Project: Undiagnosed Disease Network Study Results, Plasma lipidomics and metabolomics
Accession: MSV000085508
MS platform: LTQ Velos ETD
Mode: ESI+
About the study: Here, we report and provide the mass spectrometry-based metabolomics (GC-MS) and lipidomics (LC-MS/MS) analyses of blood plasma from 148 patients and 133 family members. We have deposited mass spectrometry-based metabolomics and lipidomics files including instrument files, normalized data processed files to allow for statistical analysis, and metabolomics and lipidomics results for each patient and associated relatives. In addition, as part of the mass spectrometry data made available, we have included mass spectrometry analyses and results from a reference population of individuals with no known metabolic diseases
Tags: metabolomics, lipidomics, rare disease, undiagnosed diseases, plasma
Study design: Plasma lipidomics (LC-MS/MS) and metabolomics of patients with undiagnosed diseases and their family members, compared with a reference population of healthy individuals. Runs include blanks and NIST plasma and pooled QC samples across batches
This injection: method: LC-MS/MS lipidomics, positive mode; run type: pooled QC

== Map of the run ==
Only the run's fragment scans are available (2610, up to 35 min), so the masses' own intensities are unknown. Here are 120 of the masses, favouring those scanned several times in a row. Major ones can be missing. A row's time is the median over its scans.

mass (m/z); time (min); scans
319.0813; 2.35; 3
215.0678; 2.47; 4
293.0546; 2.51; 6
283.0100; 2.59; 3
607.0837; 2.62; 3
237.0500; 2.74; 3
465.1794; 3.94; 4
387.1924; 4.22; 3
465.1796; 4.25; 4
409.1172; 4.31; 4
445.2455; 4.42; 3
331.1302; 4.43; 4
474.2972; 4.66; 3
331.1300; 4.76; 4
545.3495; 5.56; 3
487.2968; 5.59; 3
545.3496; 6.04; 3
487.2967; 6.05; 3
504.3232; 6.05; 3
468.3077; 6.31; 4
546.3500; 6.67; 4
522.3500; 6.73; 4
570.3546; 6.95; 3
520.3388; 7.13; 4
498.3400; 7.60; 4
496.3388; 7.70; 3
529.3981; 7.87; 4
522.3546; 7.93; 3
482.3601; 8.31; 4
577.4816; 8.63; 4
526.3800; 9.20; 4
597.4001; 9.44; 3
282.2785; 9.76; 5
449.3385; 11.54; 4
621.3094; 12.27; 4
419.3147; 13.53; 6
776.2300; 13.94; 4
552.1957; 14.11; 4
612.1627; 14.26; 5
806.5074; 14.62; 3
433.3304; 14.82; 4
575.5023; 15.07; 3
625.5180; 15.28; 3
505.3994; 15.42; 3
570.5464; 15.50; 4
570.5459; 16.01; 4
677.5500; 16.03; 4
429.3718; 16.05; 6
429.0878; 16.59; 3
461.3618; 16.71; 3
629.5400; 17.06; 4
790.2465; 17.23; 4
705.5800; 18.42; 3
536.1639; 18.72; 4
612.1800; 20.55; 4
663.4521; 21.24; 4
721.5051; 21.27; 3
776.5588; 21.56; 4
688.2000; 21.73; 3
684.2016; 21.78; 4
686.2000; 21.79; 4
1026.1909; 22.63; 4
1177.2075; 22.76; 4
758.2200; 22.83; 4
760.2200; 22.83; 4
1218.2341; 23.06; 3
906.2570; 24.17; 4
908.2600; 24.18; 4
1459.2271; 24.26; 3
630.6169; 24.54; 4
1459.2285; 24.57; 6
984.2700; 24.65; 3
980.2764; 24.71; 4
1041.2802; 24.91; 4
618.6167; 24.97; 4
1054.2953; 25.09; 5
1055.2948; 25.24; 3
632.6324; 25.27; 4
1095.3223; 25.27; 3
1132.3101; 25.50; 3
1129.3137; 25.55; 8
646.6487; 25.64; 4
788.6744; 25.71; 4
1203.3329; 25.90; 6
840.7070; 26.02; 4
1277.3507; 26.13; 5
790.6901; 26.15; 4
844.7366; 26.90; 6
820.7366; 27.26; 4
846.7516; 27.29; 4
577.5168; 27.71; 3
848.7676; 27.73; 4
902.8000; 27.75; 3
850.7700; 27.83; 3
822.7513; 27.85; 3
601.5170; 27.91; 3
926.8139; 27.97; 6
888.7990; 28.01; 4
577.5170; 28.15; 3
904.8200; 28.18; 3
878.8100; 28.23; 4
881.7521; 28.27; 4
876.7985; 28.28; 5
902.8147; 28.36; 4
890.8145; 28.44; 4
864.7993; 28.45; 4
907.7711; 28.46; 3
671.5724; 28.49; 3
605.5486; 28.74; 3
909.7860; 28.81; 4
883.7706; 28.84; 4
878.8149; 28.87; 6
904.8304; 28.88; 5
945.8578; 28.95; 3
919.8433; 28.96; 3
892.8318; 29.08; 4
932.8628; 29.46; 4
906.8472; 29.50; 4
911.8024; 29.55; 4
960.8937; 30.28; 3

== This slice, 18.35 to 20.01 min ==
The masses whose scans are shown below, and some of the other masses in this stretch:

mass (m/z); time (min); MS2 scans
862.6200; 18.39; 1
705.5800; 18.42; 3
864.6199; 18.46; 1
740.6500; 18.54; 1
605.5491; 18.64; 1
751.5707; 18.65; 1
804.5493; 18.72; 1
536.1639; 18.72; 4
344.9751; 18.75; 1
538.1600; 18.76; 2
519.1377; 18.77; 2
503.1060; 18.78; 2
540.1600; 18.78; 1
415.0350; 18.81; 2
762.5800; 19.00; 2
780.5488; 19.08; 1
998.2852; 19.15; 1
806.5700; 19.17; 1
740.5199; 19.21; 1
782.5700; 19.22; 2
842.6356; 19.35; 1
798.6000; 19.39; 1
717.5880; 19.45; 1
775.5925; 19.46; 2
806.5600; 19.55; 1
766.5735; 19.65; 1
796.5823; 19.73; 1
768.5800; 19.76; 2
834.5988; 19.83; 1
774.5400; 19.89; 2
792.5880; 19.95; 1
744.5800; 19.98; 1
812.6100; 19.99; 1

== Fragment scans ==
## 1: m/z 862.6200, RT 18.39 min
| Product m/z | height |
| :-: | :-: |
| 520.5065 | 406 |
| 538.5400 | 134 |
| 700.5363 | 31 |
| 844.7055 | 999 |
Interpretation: Ion formula probably C46H88NO13+. This scan alone may not settle the call. Some main peaks are unassigned, so the spectrum may be mixed.

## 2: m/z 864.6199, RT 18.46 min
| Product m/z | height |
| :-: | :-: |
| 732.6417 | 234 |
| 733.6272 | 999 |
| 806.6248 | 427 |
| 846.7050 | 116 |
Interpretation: Ion formula probably C46H88NO13+. The selected precursor is its M+2 isotope peak.

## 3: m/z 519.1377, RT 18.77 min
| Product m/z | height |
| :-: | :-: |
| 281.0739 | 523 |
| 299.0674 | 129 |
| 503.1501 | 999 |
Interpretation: Likely siloxane background ion. This scan alone may not settle the call. Estimated probability 0.93.

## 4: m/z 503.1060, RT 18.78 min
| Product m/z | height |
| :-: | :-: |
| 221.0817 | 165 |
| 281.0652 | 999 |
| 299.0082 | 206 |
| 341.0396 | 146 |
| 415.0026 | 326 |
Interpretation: Likely siloxane background ion. This scan alone may not settle the call. Estimated probability 0.93.

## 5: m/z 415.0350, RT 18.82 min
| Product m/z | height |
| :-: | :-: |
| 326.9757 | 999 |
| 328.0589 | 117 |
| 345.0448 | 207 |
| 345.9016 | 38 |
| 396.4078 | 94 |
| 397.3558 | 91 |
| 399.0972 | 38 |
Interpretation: Likely inorganic or metal-containing ion. This scan alone may not settle the call. Estimated probability 0.78.

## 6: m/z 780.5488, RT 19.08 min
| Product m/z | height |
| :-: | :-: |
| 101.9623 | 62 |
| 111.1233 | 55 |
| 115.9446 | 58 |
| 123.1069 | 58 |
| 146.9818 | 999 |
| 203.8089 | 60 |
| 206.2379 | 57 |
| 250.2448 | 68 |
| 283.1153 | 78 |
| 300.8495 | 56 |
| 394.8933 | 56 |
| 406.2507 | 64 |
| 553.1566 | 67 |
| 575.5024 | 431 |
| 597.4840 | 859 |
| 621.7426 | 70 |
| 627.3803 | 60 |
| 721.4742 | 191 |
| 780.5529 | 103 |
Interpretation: Likely formula C42H80NO8P ([M+Na]+, ion C42H80NNaO8P+). Estimated probability 0.80.
Assigned peaks:
  780.5529 = C42H80NNaO8P+ precursor
  721.4742 = C39H71NaO8P+ (loss of C3H9N)
  146.9818 = C2H5NaO4P+

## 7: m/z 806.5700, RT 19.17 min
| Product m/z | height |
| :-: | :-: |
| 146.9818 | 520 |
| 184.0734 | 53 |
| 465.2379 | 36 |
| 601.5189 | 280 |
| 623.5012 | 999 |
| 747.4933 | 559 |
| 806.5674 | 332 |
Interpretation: Likely the lipid PC 36:3 (C44H82NO8P, [M+Na]+). Estimated probability 0.83.
Assigned peaks:
  806.5674 = C44H82NNaO8P+ precursor
  747.4933 = C41H73NaO8P+ (loss of C3H9N)
  601.5189 = C39H69O4+
  146.9818 = C2H5NaO4P+

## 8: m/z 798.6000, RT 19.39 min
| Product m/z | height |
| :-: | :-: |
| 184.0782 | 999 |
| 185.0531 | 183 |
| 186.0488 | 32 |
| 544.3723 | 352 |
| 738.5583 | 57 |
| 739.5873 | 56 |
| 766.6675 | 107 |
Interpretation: Ion formula probably C45H85NO8P+. Some main peaks are unassigned, so the spectrum may be mixed.

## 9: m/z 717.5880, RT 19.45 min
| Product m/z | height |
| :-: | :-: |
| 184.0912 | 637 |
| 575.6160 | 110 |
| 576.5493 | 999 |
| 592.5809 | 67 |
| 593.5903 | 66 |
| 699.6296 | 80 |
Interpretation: Likely the lipid SM 35:1;O2 (C40H81N2O6P, [M+H]+). This scan alone may not settle the call. Estimated probability 0.79.

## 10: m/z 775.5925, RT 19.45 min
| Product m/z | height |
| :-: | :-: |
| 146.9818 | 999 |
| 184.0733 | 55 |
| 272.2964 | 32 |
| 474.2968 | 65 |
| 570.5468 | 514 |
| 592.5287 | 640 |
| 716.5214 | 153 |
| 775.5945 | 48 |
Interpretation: Ion formula probably C42H84N2O8P+. This scan alone may not settle the call. Estimated probability 0.70.
Assigned peaks:
  775.5945 = C42H84N2O8P+ precursor
  716.5214 = C39H75NO8P+ (loss of C3H9N)
  592.5287 = C37H70NO4+
  570.5468 = C35H72NO4+
  474.2968 = C24H45NO6P+
  184.0733 = C5H15NO4P+

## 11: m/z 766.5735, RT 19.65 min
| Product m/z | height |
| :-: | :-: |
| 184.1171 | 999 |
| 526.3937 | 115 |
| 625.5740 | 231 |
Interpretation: Ion formula probably C44H81NO7P+. Some main peaks are unassigned, so the spectrum may be mixed.

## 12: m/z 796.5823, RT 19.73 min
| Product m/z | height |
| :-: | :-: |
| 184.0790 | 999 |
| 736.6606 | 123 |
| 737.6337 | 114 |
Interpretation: The ion is C45H83NO8P+. This scan alone may not settle the call. Some main peaks are unassigned, so the spectrum may be mixed.

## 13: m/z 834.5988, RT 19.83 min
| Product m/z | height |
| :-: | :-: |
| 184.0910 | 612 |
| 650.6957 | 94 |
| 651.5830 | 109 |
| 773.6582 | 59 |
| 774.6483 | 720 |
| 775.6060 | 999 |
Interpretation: Ion formula probably C48H85NO8P+. Some main peaks are unassigned, so the spectrum may be mixed.

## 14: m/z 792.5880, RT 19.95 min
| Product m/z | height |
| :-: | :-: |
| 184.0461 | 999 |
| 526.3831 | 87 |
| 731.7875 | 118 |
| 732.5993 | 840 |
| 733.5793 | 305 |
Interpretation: Ion formula probably C46H83NO7P+. This scan alone may not settle the call.

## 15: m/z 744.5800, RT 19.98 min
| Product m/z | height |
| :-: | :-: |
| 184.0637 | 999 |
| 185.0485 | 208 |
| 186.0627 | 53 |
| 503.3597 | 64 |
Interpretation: Ion formula probably C42H81NO7P+. The selected precursor is its M+2 isotope peak. Estimated probability 0.61.

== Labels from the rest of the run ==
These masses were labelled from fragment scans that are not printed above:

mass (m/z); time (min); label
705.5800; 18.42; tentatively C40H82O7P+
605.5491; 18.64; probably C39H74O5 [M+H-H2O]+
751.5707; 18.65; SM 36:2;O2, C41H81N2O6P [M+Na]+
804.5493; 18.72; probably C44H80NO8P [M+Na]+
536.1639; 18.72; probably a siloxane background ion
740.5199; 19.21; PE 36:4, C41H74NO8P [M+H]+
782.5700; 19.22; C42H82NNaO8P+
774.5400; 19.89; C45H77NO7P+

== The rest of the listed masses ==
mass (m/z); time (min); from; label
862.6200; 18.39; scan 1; tentatively C46H88NO13+ (the spectrum may be mixed)
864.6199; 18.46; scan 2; perhaps an isotope peak of C46H88NO13+
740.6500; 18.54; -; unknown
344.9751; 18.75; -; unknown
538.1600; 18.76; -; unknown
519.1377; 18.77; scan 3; probably a siloxane background ion
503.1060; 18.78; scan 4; probably a siloxane background ion
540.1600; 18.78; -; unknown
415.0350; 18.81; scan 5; probably an inorganic or metal-containing ion
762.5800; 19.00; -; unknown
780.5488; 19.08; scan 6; probably C42H80NO8P [M+Na]+
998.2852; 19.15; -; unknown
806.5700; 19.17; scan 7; likely PC 36:3, C44H82NO8P [M+Na]+
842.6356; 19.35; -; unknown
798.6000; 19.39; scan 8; tentatively C45H85NO8P+ (the spectrum may be mixed)
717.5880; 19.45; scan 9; likely SM 35:1;O2, C40H81N2O6P [M+H]+
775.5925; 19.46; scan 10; tentatively C42H84N2O8P+
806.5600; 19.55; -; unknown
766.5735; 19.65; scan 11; tentatively C44H81NO7P+ (the spectrum may be mixed)
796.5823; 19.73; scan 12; probably C45H83NO8P+ (the spectrum may be mixed)
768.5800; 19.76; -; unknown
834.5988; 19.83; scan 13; tentatively C48H85NO8P+ (the spectrum may be mixed)
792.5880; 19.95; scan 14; tentatively C46H83NO7P+
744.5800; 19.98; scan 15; perhaps an isotope peak of C42H81NO7P+
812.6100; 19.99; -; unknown